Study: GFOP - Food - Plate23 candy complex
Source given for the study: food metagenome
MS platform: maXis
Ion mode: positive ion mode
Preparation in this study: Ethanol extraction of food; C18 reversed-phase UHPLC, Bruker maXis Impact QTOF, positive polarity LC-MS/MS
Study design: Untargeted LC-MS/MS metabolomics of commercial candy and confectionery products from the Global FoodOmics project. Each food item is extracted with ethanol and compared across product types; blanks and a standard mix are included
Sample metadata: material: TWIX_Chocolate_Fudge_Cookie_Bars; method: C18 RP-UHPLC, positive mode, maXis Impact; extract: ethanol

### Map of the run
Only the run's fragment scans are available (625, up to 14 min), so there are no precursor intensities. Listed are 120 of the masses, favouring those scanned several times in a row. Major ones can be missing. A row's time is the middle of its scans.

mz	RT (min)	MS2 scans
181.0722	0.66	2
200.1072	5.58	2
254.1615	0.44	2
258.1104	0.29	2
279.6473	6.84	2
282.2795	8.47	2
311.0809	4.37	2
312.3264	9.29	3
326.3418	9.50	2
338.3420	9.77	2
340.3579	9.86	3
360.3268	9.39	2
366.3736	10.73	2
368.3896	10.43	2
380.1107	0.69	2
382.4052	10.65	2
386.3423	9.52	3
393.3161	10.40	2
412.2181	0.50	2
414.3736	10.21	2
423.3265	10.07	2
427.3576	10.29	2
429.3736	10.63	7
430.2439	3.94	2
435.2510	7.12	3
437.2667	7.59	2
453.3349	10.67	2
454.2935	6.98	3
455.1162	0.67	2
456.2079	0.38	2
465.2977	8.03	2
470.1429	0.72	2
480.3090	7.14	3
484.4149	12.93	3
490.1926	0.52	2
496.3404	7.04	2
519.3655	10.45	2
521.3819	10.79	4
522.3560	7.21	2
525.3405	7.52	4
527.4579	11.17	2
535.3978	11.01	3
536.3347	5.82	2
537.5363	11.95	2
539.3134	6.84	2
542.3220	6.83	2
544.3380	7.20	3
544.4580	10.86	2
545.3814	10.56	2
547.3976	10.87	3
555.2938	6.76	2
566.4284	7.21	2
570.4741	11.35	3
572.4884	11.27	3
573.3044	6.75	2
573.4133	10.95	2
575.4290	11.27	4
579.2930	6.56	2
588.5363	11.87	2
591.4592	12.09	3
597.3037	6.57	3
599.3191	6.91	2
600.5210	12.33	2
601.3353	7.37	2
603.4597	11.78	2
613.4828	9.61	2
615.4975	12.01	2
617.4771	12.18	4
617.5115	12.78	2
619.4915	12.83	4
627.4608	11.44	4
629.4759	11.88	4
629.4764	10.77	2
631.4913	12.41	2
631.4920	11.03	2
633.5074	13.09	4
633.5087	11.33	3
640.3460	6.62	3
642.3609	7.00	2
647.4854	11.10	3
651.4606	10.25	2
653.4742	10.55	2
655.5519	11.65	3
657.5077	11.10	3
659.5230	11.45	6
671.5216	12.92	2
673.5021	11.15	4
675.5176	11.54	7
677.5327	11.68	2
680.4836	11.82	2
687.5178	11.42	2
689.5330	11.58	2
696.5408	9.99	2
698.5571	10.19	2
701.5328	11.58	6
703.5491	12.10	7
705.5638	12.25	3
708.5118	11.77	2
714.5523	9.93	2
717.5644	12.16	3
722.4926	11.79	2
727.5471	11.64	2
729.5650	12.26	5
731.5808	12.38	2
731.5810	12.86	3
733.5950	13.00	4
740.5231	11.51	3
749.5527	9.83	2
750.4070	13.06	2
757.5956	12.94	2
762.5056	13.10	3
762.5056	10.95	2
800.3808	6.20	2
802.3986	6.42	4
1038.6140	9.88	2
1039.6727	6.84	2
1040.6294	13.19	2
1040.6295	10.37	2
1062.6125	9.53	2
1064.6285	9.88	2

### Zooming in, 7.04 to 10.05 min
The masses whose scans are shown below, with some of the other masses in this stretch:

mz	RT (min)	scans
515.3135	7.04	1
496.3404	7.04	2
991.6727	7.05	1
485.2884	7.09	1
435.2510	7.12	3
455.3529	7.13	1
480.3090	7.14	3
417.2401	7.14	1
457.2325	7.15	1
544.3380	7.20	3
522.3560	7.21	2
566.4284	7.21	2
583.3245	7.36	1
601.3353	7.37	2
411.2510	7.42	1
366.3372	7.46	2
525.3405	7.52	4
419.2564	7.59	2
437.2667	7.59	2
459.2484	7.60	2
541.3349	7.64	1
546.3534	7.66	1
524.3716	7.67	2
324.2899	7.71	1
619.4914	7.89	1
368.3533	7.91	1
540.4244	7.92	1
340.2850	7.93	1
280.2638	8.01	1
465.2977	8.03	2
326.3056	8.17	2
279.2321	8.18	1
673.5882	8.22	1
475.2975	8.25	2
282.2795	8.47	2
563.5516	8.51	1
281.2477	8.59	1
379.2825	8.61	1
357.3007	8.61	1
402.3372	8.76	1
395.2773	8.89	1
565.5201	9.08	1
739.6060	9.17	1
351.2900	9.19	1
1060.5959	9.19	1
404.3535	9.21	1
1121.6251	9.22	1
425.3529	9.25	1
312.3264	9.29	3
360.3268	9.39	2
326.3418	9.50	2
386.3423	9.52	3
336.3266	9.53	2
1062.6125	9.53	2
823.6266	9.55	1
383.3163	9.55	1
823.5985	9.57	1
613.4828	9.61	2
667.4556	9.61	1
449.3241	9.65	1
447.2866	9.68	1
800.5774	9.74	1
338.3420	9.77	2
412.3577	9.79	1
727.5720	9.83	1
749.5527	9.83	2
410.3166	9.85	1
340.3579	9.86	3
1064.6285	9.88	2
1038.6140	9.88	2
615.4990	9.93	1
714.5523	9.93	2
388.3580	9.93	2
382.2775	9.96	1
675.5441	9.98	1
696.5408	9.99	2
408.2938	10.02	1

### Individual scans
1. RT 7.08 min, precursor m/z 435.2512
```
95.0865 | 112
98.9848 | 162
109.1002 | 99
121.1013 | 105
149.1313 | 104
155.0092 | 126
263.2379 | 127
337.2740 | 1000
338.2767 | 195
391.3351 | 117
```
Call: Likely the lipid LPA 18:2 (C21H39O7P, [M+H]+). This ion alone may not settle the call. Confidence 0.76.
Peak formulas, by exact mass: 95.0865 = C7H11+ | 98.9848 = H4O4P+ | 121.1013 = C9H13+ | 263.2379 = C18H31O+ loss of C3H9O6P | 337.2740 = C21H37O3+ loss of H3PO4

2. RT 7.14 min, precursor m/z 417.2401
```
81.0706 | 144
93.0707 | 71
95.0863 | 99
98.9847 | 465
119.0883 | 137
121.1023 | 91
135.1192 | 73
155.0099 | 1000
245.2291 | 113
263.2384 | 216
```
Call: Comes out with scan 1, and together they fit one molecule, C21H39O7P, as [M+H]+ there and [M+H-H2O]+ here. Tentatively the lipid LPA 18:2 (C21H39O7P, [M+H-H2O]+). This ion alone may not settle the call. Confidence 0.54.
Peak formulas, by exact mass: 81.0706 = C6H9+ | 93.0707 = C7H9+ | 95.0863 = C7H11+ | 98.9847 = H4O4P+ | 121.1023 = C9H13+ | 155.0099 = C3H8O5P+ | 263.2384 = C18H31O+ loss of C3H7O5P

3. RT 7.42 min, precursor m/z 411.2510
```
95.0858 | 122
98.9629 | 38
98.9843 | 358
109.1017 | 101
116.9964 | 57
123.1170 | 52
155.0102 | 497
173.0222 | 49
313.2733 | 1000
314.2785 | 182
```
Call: Composition C19H40O7P+; not identified further.

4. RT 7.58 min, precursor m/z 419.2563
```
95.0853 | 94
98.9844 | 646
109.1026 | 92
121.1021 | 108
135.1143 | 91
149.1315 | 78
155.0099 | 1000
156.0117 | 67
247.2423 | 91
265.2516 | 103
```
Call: Tentatively the lipid LPA 18:1 (C21H41O7P, [M+H-H2O]+). This ion alone may not settle the call. Confidence 0.56.
Peak formulas, by exact mass: 95.0853 = C7H11+ | 98.9844 = H4O4P+ | 121.1021 = C9H13+ | 155.0099 = C3H8O5P+ | 247.2423 = C18H31+ loss of C3H9O6P

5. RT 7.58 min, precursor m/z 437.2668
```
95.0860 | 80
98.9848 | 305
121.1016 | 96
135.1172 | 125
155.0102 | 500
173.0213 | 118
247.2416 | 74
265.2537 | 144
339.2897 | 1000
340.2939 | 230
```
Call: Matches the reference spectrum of LPA 18:1: C21H41O7P, ion [M+H]+. The chain is known only by its carbons and double bonds.
Peak formulas, by exact mass: 95.0860 = C7H11+ | 98.9848 = H4O4P+ | 121.1016 = C9H13+ | 135.1172 = C10H15+ | 155.0102 = C3H8O5P+ | 173.0213 = C3H10O6P+ | 265.2537 = C18H33O+ loss of C3H9O6P | 339.2897 = C21H39O3+ loss of H3PO4

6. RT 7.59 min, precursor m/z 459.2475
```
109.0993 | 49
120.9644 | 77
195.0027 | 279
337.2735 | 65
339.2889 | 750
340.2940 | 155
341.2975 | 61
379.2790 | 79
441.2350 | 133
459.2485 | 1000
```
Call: Comes out with scan 5, and together they fit one molecule, C21H41O7P, as [M+H]+ there and [M+Na]+ here. So this ion is probably C21H41NaO7P+.
Peak formulas, by exact mass: 195.0027 = C3H9NaO6P+ | 339.2889 = C19H40NaO3+ loss of C2HO4P | 459.2485 = precursor

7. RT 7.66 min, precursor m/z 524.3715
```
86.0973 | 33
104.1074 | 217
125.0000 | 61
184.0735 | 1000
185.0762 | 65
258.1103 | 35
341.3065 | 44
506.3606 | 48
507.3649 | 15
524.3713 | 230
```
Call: Fragments are those of a lysophosphatidylcholine. Mass fits LPC 18:0, C26H54NO7P, as [M+H]+.
Peak formulas, by exact mass: 104.1074 = C5H14NO+ | 125.0000 = C2H6O4P+ | 184.0735 = C5H15NO4P+ | 341.3065 = C21H41O3+ loss of C5H14NO4P | 506.3606 = C26H53NO6P+ loss of H2O | 524.3713 = precursor

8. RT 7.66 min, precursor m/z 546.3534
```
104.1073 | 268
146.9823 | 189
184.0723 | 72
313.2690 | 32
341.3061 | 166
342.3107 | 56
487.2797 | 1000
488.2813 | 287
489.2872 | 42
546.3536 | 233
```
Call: Comes out with scan 7, and together they fit one molecule, C26H54NO7P, as [M+H]+ there and [M+Na]+ here. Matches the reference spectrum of LPC 18:0: C26H54NO7P, ion [M+Na]+.
Peak formulas, by exact mass: 104.1073 = C5H14NO+ | 146.9823 = C2H5NaO4P+ | 341.3061 = C21H41O3+ | 487.2797 = C23H45NaO7P+ loss of C3H9N | 546.3536 = precursor

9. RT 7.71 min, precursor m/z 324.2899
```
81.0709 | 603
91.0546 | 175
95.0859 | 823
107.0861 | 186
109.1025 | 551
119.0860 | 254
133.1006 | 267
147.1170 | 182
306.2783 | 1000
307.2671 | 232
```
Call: Composition C20H38NO2+; not identified further. Confidence 1.00.
Peak formulas, by exact mass: 81.0709 = C6H9+ | 91.0546 = C7H7+ | 95.0859 = C7H11+ | 107.0861 = C8H11+ | 109.1025 = C8H13+ | 119.0860 = C9H11+ | 133.1006 = C10H13+ | 147.1170 = C11H15+

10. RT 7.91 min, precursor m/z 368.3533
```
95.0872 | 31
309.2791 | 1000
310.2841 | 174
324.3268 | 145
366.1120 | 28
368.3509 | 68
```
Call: Likely formula C23H46NO2 ([M]+, ion C23H46NO2+). Confidence 0.82.
Peak formulas, by exact mass: 309.2791 = C20H37O2+ loss of C3H9N | 324.3268 = C21H42NO+ loss of C2H4O | 368.3509 = precursor

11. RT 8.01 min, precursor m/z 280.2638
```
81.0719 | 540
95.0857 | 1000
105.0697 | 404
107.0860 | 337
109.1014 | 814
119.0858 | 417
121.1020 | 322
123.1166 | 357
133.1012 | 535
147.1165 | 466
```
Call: Tentatively the lipid FA 18:2 amide (C18H33NO, [M+H]+). Confidence 0.65.
Peak formulas, by exact mass: 95.0857 = C7H11+ loss of C11H23NO | 105.0697 = C8H9+ | 107.0860 = C8H11+ loss of C10H23NO | 109.1014 = C8H13+ loss of C10H21NO | 119.0858 = C9H11+ | 121.1020 = C9H13+ loss of C9H21NO | 123.1166 = C9H15+ loss of C9H19NO | 133.1012 = C10H13+ | 147.1165 = C11H15+

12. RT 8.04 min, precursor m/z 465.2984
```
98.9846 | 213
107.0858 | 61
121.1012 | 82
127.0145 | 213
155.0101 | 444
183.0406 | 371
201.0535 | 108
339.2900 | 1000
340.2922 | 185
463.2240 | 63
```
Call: Likely formula C23H45O7P ([M+H]+, ion C23H46O7P+). Confidence 0.97. Likely class: Glycerophospholipids.
Structure candidates for C23H45O7P [M+H]+, most likely first: CCCCCCCCC=CCCCCCCCC(=O)OCC(O)COP(=O)(O)OCC, p=48% | CCCCCCCCC=CCCCCCCCC(=O)OCC(O)COP(=O)(OC)OC, p=19% | not listed, p=33%
Peak formulas, by exact mass: 98.9846 = H4O4P+ | 107.0858 = C8H11+ | 121.1012 = C9H13+ | 155.0101 = C3H8O5P+ | 201.0535 = C5H14O6P+ | 339.2900 = C21H39O3+ loss of C2H7O4P

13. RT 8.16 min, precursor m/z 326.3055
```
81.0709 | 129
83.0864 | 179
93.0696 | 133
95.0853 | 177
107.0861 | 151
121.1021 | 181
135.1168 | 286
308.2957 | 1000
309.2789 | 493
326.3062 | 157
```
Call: Tentatively the lipid NAE 18:1 (C20H39NO2, [M+H]+). Confidence 0.52.
Peak formulas, by exact mass: 81.0709 = C6H9+ | 83.0864 = C6H11+ | 93.0696 = C7H9+ | 95.0853 = C7H11+ | 107.0861 = C8H11+ | 121.1021 = C9H13+ | 135.1168 = C10H15+ | 308.2957 = C20H38NO+ loss of H2O | 309.2789 = C20H37O2+ loss of NH3 | 326.3062 = precursor

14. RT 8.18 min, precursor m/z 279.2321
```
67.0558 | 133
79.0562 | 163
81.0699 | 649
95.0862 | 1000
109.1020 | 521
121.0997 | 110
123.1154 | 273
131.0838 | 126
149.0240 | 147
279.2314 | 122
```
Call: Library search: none. Tentative formulas, best first: C18H31O2+, score 0.67. Assuming C18H31O2+: peaks explained: 109.1020 C8H13+, 95.0862 C7H11+, 81.0699 C6H9+.

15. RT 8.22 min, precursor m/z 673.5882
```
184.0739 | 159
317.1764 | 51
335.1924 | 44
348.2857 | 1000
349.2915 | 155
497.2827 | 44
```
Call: Elutes with scan 13, and together they fit one molecule, C20H39NO2, as [M+H]+ there and [2M+Na]+ here. The ion is then C40H78N2NaO4+.

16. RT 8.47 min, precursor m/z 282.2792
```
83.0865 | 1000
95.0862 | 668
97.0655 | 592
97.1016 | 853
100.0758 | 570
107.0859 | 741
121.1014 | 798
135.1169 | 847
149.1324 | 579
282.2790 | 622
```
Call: Composition C18H36NO+; not identified further. Confidence 1.00.
Peak formulas, by exact mass: 83.0865 = C6H11+ loss of C12H25NO | 95.0862 = C7H11+ loss of C11H25NO | 97.0655 = C6H9O+ loss of C12H27N | 97.1016 = C7H13+ loss of C11H23NO | 100.0758 = C5H10NO+ loss of C13H26 | 107.0859 = C8H11+ | 121.1014 = C9H13+ | 135.1169 = C10H15+ | 149.1324 = C11H17+ | 282.2790 = precursor

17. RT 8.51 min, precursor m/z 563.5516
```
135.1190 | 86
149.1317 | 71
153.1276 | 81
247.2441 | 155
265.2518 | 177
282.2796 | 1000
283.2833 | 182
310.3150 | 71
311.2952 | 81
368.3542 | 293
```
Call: Composition C36H71N2O2+; not identified further. Confidence 1.00. Likely class: Fatty Acyls.
Peak formulas, by exact mass: 153.1276 = C10H17O+ | 282.2796 = C18H36NO+ | 311.2952 = C20H39O2+ | 368.3542 = C23H46NO2+ loss of C13H25N

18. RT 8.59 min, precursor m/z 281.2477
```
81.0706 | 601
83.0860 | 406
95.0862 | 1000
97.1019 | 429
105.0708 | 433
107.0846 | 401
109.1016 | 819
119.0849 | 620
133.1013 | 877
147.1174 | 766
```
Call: Composition C18H33O2+; not identified further. Confidence 1.00.
Peak formulas, by exact mass: 81.0706 = C6H9+ | 83.0860 = C6H11+ loss of C12H22O2 | 95.0862 = C7H11+ loss of C11H22O2 | 97.1019 = C7H13+ loss of C11H20O2 | 105.0708 = C8H9+ | 109.1016 = C8H13+ loss of C10H20O2 | 119.0849 = C9H11+ | 133.1013 = C10H13+ | 147.1174 = C11H15+

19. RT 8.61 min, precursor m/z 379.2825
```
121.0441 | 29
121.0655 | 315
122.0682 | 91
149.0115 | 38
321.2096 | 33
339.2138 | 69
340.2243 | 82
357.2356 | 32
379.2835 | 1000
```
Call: Composition C21H40NaO4+; not identified further. This ion alone may not settle the call.

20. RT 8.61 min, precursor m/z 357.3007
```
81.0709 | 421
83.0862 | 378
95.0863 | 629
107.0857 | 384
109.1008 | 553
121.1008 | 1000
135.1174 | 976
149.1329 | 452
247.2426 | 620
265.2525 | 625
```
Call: [M+H]+ of MG 18:1, C21H40O4; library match, given at the level the spectrum supports.
Peak formulas, by exact mass: 81.0709 = C6H9+ | 83.0862 = C6H11+ | 95.0863 = C7H11+ | 107.0857 = C8H11+ | 109.1008 = C8H13+ | 121.1008 = C9H13+ | 135.1174 = C10H15+ | 149.1329 = C11H17+ | 247.2426 = C18H31+ | 265.2525 = C18H33O+ loss of C3H8O3

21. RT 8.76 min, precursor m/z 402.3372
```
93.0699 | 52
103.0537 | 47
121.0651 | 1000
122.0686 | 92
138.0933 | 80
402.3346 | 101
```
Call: Composition C26H44NO2+; not identified further. Confidence 1.00. Likely class: Phenols.
Peak formulas, by exact mass: 93.0699 = C7H9+ | 103.0537 = C8H7+ | 121.0651 = C8H9O+ | 402.3346 = precursor

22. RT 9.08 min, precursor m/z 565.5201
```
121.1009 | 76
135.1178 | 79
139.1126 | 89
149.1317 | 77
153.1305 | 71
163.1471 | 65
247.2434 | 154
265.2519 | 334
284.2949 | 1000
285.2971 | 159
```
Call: Tentative composition C36H69O4+. The call may need more than this one scan. Some main peaks are unassigned, so the spectrum may be mixed.

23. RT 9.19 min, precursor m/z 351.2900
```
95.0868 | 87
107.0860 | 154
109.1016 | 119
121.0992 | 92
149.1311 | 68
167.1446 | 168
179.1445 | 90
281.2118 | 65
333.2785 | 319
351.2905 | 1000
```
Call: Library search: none. Formula: undetermined. Small ions: 109.1016 C8H13+, 107.0860 C8H11+.

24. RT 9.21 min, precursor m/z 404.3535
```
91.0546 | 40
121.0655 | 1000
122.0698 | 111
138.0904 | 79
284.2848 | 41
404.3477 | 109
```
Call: Composition C26H46NO2+; not identified further. Confidence 1.00. Likely class: Phenols.
Peak formulas, by exact mass: 121.0655 = C8H9O+

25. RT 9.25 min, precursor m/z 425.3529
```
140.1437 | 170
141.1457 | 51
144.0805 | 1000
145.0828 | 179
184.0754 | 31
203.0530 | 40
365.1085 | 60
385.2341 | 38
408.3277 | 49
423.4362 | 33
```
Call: Likely formula C28H44N2O ([M+H]+, ion C28H45N2O+). Confidence 0.91.
Peak formulas, by exact mass: 140.1437 = C9H18N+ | 144.0805 = C10H10N+ | 408.3277 = C28H42NO+ loss of NH3

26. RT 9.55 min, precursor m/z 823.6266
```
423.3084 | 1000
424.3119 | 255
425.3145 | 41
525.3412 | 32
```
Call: Tentative composition C46H88NaO10+. Confidence 0.81.
Peak formulas, by exact mass: 423.3084 = C23H44NaO5+

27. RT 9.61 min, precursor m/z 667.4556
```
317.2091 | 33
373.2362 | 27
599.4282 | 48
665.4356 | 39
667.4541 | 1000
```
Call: Tentative composition C39H64NaO7+. Confidence 0.84.
Peak formulas, by exact mass: 317.2091 = C18H30NaO3+ | 373.2362 = C21H34NaO4+ | 599.4282 = C35H60NaO6+ loss of C4H4O | 667.4541 = precursor

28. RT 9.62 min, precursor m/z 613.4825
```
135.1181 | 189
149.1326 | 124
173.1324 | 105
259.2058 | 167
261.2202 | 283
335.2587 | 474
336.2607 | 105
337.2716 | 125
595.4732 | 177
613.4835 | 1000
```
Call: Likely formula C39H64O5 ([M+H]+, ion C39H65O5+). Confidence 0.93.
Peak formulas, by exact mass: 135.1181 = C10H15+ | 149.1326 = C11H17+ | 173.1324 = C13H17+ | 259.2058 = C18H27O+ | 335.2587 = C21H35O3+ | 595.4732 = C39H63O4+ loss of H2O | 613.4835 = precursor

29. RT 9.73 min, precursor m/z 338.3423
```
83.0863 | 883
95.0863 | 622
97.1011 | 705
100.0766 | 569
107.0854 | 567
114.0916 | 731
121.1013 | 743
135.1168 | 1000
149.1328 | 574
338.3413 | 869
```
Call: FA 22:1 amide, C22H43NO, [M+H]+ (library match).
Peak formulas, by exact mass: 83.0863 = C6H11+ | 95.0863 = C7H11+ | 97.1011 = C7H13+ | 100.0766 = C5H10NO+ | 107.0854 = C8H11+ | 114.0916 = C6H12NO+ | 121.1013 = C9H13+ | 135.1168 = C10H15+ | 149.1328 = C11H17+ | 338.3413 = precursor

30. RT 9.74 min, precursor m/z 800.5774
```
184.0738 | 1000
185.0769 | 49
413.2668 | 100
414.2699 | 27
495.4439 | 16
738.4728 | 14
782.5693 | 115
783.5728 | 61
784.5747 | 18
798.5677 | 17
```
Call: Tentative composition C44H83NO9P+. This scan alone may not settle the call. Confidence 0.67.
Peak formulas, by exact mass: 184.0738 = C5H15NO4P+ | 413.2668 = C19H42O7P+ | 782.5693 = C44H81NO8P+ loss of H2O

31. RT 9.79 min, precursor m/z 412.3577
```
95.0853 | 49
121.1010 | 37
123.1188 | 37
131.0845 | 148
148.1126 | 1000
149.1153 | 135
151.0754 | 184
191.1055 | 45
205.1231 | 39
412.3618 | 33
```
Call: Tentative composition C28H46NO+. Confidence 0.72.
Peak formulas, by exact mass: 95.0853 = C7H11+ | 148.1126 = C10H14N+ | 412.3618 = precursor

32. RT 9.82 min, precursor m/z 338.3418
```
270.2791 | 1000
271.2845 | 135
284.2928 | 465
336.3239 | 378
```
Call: Tentative composition C22H44NO+. Confidence 0.90.
Peak formulas, by exact mass: 270.2791 = C17H36NO+ loss of C5H8

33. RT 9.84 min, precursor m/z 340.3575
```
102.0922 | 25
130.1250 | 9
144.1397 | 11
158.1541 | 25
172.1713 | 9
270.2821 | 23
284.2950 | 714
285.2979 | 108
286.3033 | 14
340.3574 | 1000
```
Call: Tentatively N-butyloctadecanamide, CCCCCCCCCCCCCCCCCC(=O)NCCCC or a related isomer (C22H45NO, [M+H]+). Confidence 0.51.
Structure candidates for C22H45NO [M+H]+, most likely first: N-butyloctadecanamide, CCCCCCCCCCCCCCCCCC(=O)NCCCC, p=13% | not listed, p=87%
Peak formulas, by exact mass: 284.2950 = C18H38NO+ loss of C4H8 | 340.3574 = precursor

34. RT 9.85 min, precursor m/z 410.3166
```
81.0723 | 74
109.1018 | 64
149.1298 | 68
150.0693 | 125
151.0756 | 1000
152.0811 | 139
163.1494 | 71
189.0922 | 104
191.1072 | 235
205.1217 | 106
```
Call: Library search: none. Formula: undetermined. Small ions: 109.1018 C8H13+.

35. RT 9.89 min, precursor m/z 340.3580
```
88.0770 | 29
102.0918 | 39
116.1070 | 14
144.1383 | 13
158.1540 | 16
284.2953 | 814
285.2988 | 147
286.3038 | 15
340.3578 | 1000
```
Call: Tentatively N-butyloctadecanamide, CCCCCCCCCCCCCCCCCC(=O)NCCCC or a related isomer (C22H45NO, [M+H]+). Confidence 0.51.
Structure candidates for C22H45NO [M+H]+, most likely first: N-butyloctadecanamide, CCCCCCCCCCCCCCCCCC(=O)NCCCC, p=13% | not listed, p=87%
Peak formulas, by exact mass: 102.0918 = C5H12NO+ | 284.2953 = C18H38NO+ loss of C4H8 | 340.3578 = precursor

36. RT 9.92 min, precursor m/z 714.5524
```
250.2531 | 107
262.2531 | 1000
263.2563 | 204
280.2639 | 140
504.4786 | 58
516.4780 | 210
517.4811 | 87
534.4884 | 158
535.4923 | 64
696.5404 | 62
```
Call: Tentatively the lipid HexCer 34:2;O3 (C40H75NO9, [M+H]+). Confidence 0.53.
Peak formulas, by exact mass: 250.2531 = C17H32N+ | 262.2531 = C18H32N+ | 280.2639 = C18H34NO+ | 504.4786 = C33H62NO2+ | 516.4780 = C34H62NO2+ loss of C6H14O7 | 534.4884 = C34H64NO3+ loss of C6H12O6

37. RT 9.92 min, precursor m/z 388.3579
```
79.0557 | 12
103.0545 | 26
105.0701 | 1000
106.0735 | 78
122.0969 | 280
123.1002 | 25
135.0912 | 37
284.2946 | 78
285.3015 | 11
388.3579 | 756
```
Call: Tentatively N-(2-phenylethyl)octadecanamide, CCCCCCCCCCCCCCCCCC(=O)NCCc1ccccc1 or a related isomer (C26H45NO, [M+H]+). The candidate was generated in silico. Confidence 0.68. Likely class: Fatty Acyls.
Peak formulas, by exact mass: 105.0701 = C8H9+ | 122.0969 = C8H12N+ | 388.3579 = precursor

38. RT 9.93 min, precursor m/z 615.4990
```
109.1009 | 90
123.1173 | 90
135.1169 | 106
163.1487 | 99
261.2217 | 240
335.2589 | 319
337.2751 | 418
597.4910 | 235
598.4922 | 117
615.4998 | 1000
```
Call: Tentative composition C39H67O5+.
Peak formulas, by exact mass: 109.1009 = C8H13+ | 123.1173 = C9H15+ | 135.1169 = C10H15+ | 163.1487 = C12H19+ | 261.2217 = C18H29O+ | 335.2589 = C21H35O3+ | 337.2751 = C21H37O3+ | 597.4910 = C39H65O4+ loss of H2O | 615.4998 = precursor

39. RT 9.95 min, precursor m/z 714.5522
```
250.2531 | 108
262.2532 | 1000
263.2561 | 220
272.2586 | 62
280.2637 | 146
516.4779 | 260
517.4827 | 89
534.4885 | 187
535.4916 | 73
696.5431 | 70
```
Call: Tentatively the lipid HexCer 34:2;O3 (C40H75NO9, [M+H]+). Confidence 0.53.
Peak formulas, by exact mass: 250.2531 = C17H32N+ | 262.2532 = C18H32N+ | 272.2586 = C16H34NO2+ | 280.2637 = C18H34NO+ | 516.4779 = C34H62NO2+ loss of C6H14O7 | 534.4885 = C34H64NO3+ loss of C6H12O6 | 696.5431 = C40H74NO8+ loss of H2O

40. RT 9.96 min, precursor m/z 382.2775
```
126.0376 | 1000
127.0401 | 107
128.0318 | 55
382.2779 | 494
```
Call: Likely formula C22H39NO2S ([M+H]+, ion C22H40NO2S+). Confidence 0.83.
Structure candidates for C22H39NO2S [M+H]+, most likely first: CCCCCCCCCCCCCCCC(=O)OCCc1scnc1C (in silico), p=23% | not listed, p=77%
Peak formulas, by exact mass: 126.0376 = C6H8NS+ | 382.2779 = precursor

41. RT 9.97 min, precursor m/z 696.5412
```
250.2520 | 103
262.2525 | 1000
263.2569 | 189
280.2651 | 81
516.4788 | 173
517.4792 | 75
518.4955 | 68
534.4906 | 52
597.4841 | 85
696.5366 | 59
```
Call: Appears at about the same time as scan 36, and together they fit one molecule, C40H75NO9, as [M+H]+ there and [M+H-H2O]+ here. The ion is then C40H74NO8+.

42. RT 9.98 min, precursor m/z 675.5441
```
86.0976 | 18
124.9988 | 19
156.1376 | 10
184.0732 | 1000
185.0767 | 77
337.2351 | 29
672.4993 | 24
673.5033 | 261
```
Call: SM 32:1;O2, C37H75N2O6P, [M+H]+; sphingomyelin by its class-specific fragments.
Peak formulas, by exact mass: 184.0732 = C5H15NO4P+

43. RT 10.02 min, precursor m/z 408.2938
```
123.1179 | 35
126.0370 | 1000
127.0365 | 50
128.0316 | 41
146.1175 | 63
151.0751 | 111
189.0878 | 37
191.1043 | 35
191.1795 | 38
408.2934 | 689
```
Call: Likely formula C24H41NO2S ([M+H]+, ion C24H42NO2S+). Confidence 0.79.
Peak formulas, by exact mass: 126.0370 = C6H8NS+ | 146.1175 = C7H16NO2+ | 151.0751 = C9H11O2+ | 408.2934 = precursor

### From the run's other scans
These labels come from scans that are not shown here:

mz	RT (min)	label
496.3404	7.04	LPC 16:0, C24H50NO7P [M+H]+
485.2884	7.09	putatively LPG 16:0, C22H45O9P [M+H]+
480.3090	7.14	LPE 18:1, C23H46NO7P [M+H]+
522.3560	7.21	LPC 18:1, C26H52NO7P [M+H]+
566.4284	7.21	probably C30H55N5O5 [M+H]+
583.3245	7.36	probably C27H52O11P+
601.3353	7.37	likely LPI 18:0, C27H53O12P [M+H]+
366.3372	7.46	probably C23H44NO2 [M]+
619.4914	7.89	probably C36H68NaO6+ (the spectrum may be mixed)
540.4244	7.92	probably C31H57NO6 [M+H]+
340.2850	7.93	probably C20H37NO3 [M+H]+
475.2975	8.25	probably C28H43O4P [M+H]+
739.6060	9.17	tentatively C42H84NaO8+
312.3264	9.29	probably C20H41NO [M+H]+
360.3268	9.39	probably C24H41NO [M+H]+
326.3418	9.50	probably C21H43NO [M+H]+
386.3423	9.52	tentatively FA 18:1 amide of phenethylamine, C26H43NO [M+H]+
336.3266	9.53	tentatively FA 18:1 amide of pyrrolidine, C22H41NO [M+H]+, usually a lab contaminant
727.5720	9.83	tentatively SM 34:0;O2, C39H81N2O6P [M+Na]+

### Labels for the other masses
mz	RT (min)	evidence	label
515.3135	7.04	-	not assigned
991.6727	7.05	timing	probably [2M+H]+ of the molecule that gives 496.3404 (LPC 16:0)
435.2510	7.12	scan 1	likely LPA 18:2, C21H39O7P [M+H]+
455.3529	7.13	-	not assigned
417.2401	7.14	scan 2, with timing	probably [M+H-H2O]+ of the molecule that gives 435.2510 (likely LPA 18:2)
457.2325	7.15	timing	probably [M+Na]+ of the molecule that gives 435.2510 (likely LPA 18:2)
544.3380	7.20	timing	probably [M+Na]+ of the molecule that gives 522.3560 (LPC 18:1)
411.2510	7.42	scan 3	probably C19H40O7P+
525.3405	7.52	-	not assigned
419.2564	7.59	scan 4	tentatively LPA 18:1, C21H41O7P [M+H-H2O]+
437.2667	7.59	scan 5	putatively LPA 18:1, C21H41O7P [M+H]+
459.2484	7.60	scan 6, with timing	probably [M+Na]+ of the molecule that gives 437.2667 (putatively LPA 18:1)
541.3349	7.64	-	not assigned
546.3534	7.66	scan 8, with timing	probably [M+Na]+ of the molecule that gives 524.3716 (LPC 18:0)
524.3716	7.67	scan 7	LPC 18:0, C26H54NO7P [M+H]+
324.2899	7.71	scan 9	C20H38NO2+
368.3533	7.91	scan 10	probably C23H46NO2 [M]+
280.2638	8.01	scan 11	tentatively FA 18:2 amide, C18H33NO [M+H]+
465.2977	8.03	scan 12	probably C23H45O7P [M+H]+
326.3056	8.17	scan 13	tentatively NAE 18:1, C20H39NO2 [M+H]+
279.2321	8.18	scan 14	not assigned
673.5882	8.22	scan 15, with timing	probably [2M+Na]+ of the molecule that gives 326.3056 (tentatively NAE 18:1)
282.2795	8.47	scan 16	C18H36NO+
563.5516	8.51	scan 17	C36H71N2O2+
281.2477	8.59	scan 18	C18H33O2+
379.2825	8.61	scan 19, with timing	probably [M+Na]+ of the molecule that gives 357.3007 (putatively MG 18:1)
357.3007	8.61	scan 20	putatively MG 18:1, C21H40O4 [M+H]+
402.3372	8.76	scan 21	C26H44NO2+
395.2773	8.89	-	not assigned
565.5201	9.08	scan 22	tentatively C36H69O4+ (the spectrum may be mixed)
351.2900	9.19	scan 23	not assigned
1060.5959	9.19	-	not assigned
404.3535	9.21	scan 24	C26H46NO2+
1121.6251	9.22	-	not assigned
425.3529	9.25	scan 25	probably C28H44N2O [M+H]+
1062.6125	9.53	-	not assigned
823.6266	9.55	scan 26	tentatively C46H88NaO10+
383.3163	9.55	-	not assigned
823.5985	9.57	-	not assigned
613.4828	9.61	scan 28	probably C39H64O5 [M+H]+
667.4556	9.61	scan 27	tentatively C39H64NaO7+
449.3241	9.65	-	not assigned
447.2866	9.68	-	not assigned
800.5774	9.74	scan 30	tentatively C44H83NO9P+
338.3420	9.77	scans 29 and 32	putatively FA 22:1 amide, C22H43NO [M+H]+, usually a lab contaminant
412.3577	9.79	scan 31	tentatively C28H46NO+
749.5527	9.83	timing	probably [M+2Na-H]+ of the molecule that gives 727.5720 (tentatively SM 34:0;O2)
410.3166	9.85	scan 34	not assigned
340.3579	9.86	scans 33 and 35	tentatively N-butyloctadecanamide or an isomer, C22H45NO [M+H]+
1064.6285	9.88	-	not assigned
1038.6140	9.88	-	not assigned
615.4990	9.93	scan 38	tentatively C39H67O5+
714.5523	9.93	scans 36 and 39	tentatively HexCer 34:2;O3, C40H75NO9 [M+H]+
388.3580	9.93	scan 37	tentatively N-(2-phenylethyl)octadecanamide or an isomer, C26H45NO [M+H]+
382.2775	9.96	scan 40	probably C22H39NO2S [M+H]+
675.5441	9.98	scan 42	SM 32:1;O2, C37H75N2O6P [M+H]+
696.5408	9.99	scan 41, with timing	probably [M+H-H2O]+ of the molecule that gives 714.5523 (tentatively HexCer 34:2;O3)
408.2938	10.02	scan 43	probably C24H41NO2S [M+H]+

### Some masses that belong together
- At 7.04 min, 2 masses probably come from one molecule, LPC 16:0 (C24H50NO7P): 496.3404 [M+H]+ and 991.6727 [2M+H]+.
- At 7.12 min, 3 masses probably come from one molecule, likely LPA 18:2 (C21H39O7P): 435.2510 [M+H]+, 457.2325 [M+Na]+ and 417.2401 [M+H-H2O]+.
- At 7.21 min, 2 masses probably come from one molecule, LPC 18:1 (C26H52NO7P): 522.3560 [M+H]+ and 544.3380 [M+Na]+.
- At 7.59 min, 2 masses probably come from one molecule, putatively LPA 18:1 (C21H41O7P): 437.2667 [M+H]+ and 459.2484 [M+Na]+.
- At 7.67 min, 2 masses probably come from one molecule, LPC 18:0 (C26H54NO7P): 524.3716 [M+H]+ and 546.3534 [M+Na]+.
- At 8.17 min, 2 masses probably come from one molecule, tentatively NAE 18:1 (C20H39NO2): 326.3056 [M+H]+ and 673.5882 [2M+Na]+.
- At 8.61 min, 2 masses probably come from one molecule, putatively MG 18:1 (C21H40O4): 357.3007 [M+H]+ and 379.2825 [M+Na]+.
- At 9.83 min, 2 masses probably come from one molecule, tentatively SM 34:0;O2 (C39H81N2O6P): 727.5720 [M+Na]+ and 749.5527 [M+2Na-H]+.
- At 9.93 min, 2 masses probably come from one molecule, tentatively HexCer 34:2;O3 (C40H75NO9): 714.5523 [M+H]+ and 696.5408 [M+H-H2O]+.